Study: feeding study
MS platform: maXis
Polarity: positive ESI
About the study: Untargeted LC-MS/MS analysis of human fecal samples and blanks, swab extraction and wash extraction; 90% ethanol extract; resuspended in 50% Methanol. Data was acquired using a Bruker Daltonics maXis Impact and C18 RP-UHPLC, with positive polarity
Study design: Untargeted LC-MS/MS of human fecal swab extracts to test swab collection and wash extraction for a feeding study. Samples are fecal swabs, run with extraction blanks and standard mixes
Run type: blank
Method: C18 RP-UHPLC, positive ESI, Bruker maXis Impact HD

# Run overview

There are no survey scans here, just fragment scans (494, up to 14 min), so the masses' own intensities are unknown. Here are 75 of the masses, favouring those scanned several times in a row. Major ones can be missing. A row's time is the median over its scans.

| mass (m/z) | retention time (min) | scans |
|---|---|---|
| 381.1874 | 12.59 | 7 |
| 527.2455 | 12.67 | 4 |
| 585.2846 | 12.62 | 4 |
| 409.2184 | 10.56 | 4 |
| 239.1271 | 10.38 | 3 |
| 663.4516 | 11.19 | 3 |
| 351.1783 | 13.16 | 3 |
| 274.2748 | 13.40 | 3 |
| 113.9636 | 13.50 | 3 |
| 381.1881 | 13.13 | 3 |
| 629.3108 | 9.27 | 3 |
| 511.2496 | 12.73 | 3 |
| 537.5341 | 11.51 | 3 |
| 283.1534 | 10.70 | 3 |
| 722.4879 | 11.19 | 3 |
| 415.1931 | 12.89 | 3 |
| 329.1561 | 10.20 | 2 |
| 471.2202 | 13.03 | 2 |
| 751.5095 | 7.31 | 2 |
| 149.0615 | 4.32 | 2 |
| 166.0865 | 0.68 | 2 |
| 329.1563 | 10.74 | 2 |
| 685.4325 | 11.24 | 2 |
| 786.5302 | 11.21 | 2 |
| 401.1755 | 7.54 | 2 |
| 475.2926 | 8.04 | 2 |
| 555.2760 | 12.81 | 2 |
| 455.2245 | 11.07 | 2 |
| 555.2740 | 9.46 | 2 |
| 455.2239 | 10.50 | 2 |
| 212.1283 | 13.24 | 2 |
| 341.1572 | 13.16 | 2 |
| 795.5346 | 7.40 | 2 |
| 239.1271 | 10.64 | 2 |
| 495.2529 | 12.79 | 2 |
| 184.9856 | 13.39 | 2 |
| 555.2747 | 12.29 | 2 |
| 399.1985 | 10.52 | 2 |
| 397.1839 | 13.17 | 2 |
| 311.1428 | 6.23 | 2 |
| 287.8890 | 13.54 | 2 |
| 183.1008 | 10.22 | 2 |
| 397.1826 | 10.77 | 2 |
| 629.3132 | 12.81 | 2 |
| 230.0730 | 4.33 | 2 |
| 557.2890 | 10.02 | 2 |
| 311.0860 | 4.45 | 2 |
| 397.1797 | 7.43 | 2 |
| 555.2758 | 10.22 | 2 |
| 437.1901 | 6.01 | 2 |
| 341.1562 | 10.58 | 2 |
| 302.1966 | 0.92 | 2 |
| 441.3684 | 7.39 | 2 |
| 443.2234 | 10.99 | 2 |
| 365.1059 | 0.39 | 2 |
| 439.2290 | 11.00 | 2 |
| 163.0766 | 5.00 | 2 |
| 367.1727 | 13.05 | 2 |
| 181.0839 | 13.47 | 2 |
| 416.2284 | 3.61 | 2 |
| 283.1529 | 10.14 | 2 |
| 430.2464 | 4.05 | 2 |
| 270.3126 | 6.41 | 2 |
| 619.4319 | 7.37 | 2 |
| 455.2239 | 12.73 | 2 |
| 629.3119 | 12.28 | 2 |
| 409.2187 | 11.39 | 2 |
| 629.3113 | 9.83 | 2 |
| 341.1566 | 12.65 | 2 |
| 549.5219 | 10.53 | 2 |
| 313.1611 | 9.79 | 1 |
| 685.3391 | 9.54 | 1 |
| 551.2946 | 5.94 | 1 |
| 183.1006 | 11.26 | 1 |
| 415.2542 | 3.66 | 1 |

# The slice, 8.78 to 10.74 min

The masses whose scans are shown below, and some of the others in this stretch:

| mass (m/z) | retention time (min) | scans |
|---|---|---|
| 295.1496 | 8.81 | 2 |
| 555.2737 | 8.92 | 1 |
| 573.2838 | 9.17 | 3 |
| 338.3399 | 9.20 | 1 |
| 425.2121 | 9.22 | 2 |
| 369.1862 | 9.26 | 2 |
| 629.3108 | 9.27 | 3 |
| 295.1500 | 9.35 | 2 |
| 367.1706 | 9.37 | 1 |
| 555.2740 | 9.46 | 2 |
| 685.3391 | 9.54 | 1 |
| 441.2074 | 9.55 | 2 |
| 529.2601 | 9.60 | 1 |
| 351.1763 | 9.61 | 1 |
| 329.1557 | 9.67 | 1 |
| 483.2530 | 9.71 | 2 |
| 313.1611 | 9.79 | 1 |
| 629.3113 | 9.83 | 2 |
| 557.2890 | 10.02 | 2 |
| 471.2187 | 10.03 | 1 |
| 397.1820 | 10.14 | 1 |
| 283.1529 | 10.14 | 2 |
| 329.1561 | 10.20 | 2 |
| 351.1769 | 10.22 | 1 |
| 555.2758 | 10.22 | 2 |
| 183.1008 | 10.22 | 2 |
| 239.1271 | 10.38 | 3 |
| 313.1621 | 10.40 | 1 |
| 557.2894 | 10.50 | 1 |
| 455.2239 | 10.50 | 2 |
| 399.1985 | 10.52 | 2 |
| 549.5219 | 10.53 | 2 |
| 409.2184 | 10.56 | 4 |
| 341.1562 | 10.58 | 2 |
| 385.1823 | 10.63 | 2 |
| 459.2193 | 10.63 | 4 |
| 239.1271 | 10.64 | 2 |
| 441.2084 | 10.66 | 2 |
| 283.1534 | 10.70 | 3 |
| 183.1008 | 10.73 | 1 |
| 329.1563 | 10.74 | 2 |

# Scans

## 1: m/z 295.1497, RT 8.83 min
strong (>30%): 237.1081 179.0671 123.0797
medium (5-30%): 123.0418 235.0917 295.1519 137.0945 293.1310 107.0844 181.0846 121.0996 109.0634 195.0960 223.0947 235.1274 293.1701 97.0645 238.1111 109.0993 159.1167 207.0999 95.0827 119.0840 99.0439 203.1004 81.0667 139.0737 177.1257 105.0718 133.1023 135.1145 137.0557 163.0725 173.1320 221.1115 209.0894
No confident match or formula.

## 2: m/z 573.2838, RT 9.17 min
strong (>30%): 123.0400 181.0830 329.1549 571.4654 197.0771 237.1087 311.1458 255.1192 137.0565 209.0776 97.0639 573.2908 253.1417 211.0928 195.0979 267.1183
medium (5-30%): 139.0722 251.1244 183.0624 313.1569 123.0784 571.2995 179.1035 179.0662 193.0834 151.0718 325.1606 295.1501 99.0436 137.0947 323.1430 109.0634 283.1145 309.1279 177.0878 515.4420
Formula candidates: C33H42NaO7+, score 0.12.

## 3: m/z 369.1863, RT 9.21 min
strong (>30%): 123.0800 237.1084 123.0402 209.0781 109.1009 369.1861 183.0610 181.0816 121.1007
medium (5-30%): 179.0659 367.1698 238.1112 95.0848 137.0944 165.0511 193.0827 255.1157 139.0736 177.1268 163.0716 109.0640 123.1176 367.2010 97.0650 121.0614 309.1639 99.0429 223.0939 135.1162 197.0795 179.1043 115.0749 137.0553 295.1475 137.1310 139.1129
Best ion formula, uncertain: C17H30NaO7+. A better scan would help confirm this. (p = 0.71).
Fragment ions:
- 369.1861 C17H30NaO7+ (precursor)
- 165.0511 C7H10NaO3+
- 163.0716 C8H12NaO2+
- 139.1129 C9H15O+
- 137.0944 C7H14NaO+
- 135.1162 C10H15+
- 123.1176 C9H15+
- 115.0749 C6H11O2+
- 109.1009 C8H13+
- 97.0650 C6H9O+

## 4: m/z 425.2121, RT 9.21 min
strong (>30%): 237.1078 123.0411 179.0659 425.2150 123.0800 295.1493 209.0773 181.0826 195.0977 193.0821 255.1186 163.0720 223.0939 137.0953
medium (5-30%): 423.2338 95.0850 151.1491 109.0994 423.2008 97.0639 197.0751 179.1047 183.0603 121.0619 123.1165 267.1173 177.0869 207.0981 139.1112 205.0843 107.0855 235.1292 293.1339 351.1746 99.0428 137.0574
Likely formula C20H34O8 ([M+Na]+, ion C20H34NaO8+). (p = 0.85).
Fragment ions:
- 425.2150 C20H34NaO8+ (precursor)
- 351.1746 C17H28NaO6+
- 293.1339 C14H22NaO5+
- 207.0981 C10H16NaO3+
- 163.0720 C8H12NaO2+
- 151.1491 C11H19+
- 139.1112 C9H15O+
- 123.1165 C9H15+
- 107.0855 C8H11+
- 95.0850 C7H11+

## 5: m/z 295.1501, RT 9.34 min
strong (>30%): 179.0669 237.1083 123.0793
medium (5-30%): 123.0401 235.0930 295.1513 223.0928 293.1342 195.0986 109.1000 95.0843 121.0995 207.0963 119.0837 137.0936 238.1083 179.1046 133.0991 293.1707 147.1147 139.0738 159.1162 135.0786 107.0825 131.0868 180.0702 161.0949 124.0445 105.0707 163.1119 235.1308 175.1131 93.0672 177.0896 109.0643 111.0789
Best ion formula, uncertain: C12H19N6O3+. This spectrum alone may not be enough to confirm it. (p = 0.58).
Chance of each structure for C12H18N6O3 [M+H]+:
- 44% Puromycin aminonucleoside, CN(C)c1ncnc2c1ncn2C1OC(CO)C(N)C1O
- 3% CN(C)c1ncnc2c1ncn2C1OC(CO)C(O)C1N
- 53% other
Fragment ions:
- 235.0930 C9H11N6O2+
- 137.0936 C4H13N2O3+
- 109.1000 C8H13+
- 109.0643 C7H9O+
- 107.0825 C3H11N2O2+
- 105.0707 C8H9+
- 95.0843 C7H11+
- 93.0672 C2H9N2O2+

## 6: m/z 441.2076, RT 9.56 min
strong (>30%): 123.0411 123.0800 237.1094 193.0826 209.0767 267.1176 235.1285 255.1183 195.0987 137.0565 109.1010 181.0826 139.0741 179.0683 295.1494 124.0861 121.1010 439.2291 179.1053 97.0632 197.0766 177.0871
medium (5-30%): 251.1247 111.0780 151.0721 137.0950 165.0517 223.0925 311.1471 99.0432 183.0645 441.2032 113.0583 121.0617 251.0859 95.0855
Likely formula C20H34O9 ([M+Na]+, ion C20H34NaO9+). A better scan would help confirm this. (p = 0.80).
Fragment ions:
- 251.1247 C12H20NaO4+
- 165.0517 C7H10NaO3+
- 151.0721 C7H12NaO2+
- 111.0780 C5H12NaO+
- 109.1010 C8H13+
- 95.0855 C7H11+

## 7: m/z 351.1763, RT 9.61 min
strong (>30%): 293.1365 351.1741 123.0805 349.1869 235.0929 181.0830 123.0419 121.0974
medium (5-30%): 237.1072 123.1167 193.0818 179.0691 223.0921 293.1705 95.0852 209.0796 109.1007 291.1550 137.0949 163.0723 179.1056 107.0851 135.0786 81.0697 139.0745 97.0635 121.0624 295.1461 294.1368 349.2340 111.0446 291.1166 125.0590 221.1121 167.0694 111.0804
Best ion formula, uncertain: C17H28NaO6+. A better scan would help confirm this. (p = 0.63).
Fragment ions:
- 351.1741 C17H28NaO6+ (precursor)
- 293.1705 C15H26NaO4+
- 291.1550 C15H24NaO4+
- 235.0929 C11H16NaO4+
- 163.0723 C8H12NaO2+
- 135.0786 C7H12NaO+
- 125.0590 C7H9O2+
- 123.1167 C9H15+
- 111.0804 C7H11O+
- 111.0446 C6H7O2+
- 109.1007 C8H13+
- 107.0851 C8H11+
- 95.0852 C7H11+
- 81.0697 C6H9+

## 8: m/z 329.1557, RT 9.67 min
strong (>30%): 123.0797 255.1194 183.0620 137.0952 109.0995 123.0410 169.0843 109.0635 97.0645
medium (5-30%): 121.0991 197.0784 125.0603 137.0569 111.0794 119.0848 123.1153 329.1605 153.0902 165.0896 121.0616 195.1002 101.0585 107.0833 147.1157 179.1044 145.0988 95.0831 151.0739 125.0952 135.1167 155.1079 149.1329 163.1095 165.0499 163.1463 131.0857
Best ion formula, uncertain: C14H26NaO7+. Another ion of the same compound would help confirm this. (p = 0.65).
Fragment ions:
- 329.1605 C14H26NaO7+ (precursor)
- 163.1095 C9H16NaO+
- 155.1079 C9H15O2+
- 149.1329 C11H17+
- 135.1167 C10H15+
- 131.0857 C10H11+
- 125.0603 C7H9O2+
- 101.0585 C5H9O2+
- 97.0645 C6H9O+

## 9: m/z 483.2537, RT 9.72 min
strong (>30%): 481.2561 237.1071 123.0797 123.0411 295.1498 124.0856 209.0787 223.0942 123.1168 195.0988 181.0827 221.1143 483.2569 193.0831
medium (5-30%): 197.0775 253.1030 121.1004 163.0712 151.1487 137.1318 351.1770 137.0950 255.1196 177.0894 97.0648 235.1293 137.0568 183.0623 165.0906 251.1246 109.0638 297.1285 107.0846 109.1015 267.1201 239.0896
Fragments with one fitting formula: 151.1487 C11H19+, 109.1015 C8H13+.

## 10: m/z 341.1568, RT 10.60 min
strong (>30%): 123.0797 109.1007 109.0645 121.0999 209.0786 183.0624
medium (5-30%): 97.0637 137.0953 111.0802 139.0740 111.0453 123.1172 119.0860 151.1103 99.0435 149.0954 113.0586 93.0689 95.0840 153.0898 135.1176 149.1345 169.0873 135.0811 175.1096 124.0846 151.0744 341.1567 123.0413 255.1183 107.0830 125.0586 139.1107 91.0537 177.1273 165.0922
Best ion formula, uncertain: C15H26NaO7+. This spectrum alone may not be enough to confirm it. (p = 0.66).
Fragment ions:
- 341.1567 C15H26NaO7+ (precursor)
- 177.1273 C12H17O+
- 175.1096 C10H16NaO+
- 169.0873 C9H13O3+
- 165.0922 C10H13O2+
- 149.0954 C10H13O+
- 135.1176 C10H15+
- 135.0811 C9H11O+
- 123.1172 C9H15+
- 119.0860 C9H11+
- 111.0802 C7H11O+
- 111.0453 C6H7O2+
- 109.1007 C8H13+
- 109.0645 C7H9O+
- 99.0435 C5H7O2+
- 91.0537 C7H7+

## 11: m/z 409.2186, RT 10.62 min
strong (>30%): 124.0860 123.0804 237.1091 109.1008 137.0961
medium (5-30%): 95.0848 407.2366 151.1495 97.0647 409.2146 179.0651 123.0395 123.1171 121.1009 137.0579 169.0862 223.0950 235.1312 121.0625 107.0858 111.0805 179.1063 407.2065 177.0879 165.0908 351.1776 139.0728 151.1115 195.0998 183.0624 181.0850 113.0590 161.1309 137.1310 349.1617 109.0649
Best ion formula, uncertain: C20H34NaO7+. This spectrum alone may not be enough to confirm it. (p = 0.54).
Fragment ions:
- 349.1617 C17H26NaO6+
- 169.0862 C9H13O3+
- 165.0908 C10H13O2+
- 151.1495 C11H19+
- 151.1115 C10H15O+
- 137.0961 C9H13O+
- 123.1171 C9H15+
- 111.0805 C7H11O+
- 109.1008 C8H13+
- 109.0649 C7H9O+
- 107.0858 C8H11+
- 97.0647 C6H9O+

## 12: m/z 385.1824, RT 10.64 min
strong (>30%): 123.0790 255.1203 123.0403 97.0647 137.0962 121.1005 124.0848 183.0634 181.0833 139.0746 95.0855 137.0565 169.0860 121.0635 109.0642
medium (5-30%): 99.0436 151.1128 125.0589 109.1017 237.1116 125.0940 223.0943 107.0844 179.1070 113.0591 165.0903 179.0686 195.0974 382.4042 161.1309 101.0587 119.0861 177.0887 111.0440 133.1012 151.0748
Fragments with one fitting formula: 119.0861 C9H11+, 109.1017 C8H13+. Formula candidates: C17H30NaO8+, score 0.16.

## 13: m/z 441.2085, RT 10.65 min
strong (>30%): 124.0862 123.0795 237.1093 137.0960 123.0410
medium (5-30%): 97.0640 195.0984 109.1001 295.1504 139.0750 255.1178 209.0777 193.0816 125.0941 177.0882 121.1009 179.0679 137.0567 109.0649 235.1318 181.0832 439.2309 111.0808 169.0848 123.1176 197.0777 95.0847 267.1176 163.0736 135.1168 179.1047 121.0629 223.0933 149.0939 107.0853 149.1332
Likely formula C20H34O9 ([M+Na]+, ion C20H34NaO9+). A better scan would help confirm this. (p = 0.71).
Fragment ions:
- 163.0736 C8H12NaO2+
- 149.1332 C11H17+
- 149.0939 C8H14NaO+
- 137.0960 C9H13O+
- 135.1168 C10H15+
- 125.0941 C6H14NaO+
- 123.1176 C9H15+
- 111.0808 C7H11O+
- 109.0649 C7H9O+
- 107.0853 C8H11+

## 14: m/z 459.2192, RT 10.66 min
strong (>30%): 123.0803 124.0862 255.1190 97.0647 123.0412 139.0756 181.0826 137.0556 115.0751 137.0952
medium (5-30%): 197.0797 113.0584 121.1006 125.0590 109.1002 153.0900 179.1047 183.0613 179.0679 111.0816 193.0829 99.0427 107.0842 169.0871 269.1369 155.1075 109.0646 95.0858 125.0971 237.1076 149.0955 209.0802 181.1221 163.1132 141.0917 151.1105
Fragments with one fitting formula: 95.0858 C7H11+. Formula candidates: C20H36NaO10+, score 0.15.

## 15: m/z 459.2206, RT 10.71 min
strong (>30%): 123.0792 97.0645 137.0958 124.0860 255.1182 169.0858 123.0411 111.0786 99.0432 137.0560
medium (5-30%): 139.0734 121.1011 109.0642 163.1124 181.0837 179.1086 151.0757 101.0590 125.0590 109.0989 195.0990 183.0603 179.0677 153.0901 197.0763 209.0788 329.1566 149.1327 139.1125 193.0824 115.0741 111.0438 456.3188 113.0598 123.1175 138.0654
Fragments with one fitting formula: 123.1175 C9H15+. Formula candidates: C20H36NaO10+, score 0.16.

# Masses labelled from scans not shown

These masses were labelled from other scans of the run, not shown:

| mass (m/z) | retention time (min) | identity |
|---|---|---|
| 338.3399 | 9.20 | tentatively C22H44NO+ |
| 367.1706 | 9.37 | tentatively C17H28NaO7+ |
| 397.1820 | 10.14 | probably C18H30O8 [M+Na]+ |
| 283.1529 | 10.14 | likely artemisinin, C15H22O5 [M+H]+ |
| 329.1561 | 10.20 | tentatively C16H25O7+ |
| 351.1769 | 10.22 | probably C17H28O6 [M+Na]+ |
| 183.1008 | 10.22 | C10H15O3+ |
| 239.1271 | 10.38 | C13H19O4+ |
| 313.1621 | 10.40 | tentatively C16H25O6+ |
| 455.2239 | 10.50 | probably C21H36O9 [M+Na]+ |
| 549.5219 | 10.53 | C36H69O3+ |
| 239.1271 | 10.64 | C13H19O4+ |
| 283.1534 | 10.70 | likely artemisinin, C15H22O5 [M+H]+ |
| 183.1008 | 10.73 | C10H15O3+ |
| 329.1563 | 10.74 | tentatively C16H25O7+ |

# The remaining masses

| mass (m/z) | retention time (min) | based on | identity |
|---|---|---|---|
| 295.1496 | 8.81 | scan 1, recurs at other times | unassigned (perhaps background, or a peak's tail) |
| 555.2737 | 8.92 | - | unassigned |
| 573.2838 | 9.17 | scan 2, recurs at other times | unassigned (perhaps background, or a peak's tail) |
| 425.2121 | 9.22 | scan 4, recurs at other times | probably C20H34O8 [M+Na]+ (perhaps background, or a peak's tail) |
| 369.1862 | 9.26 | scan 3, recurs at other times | tentatively C17H30NaO7+ (perhaps background, or a peak's tail) |
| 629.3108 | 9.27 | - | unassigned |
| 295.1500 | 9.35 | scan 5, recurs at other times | tentatively C12H19N6O3+ (perhaps background, or a peak's tail) |
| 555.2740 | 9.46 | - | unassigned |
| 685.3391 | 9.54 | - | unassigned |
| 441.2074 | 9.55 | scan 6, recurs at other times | probably C20H34O9 [M+Na]+ (perhaps background, or a peak's tail) |
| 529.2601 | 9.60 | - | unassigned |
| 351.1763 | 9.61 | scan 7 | tentatively C17H28NaO6+ |
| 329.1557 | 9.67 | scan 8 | tentatively C14H26NaO7+ |
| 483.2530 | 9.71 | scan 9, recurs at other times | unassigned (perhaps background, or a peak's tail) |
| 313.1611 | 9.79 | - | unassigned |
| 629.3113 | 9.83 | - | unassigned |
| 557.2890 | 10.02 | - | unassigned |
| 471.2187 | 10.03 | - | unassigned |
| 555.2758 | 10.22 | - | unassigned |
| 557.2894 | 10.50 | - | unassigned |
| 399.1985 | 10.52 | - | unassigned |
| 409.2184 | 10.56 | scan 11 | tentatively C20H34NaO7+ |
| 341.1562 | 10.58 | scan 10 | tentatively C15H26NaO7+ |
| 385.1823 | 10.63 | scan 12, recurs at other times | unassigned (perhaps background, or a peak's tail) |
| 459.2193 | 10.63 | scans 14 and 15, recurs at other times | unassigned (perhaps background, or a peak's tail) |
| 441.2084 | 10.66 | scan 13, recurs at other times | probably C20H34O9 [M+Na]+ (perhaps background, or a peak's tail) |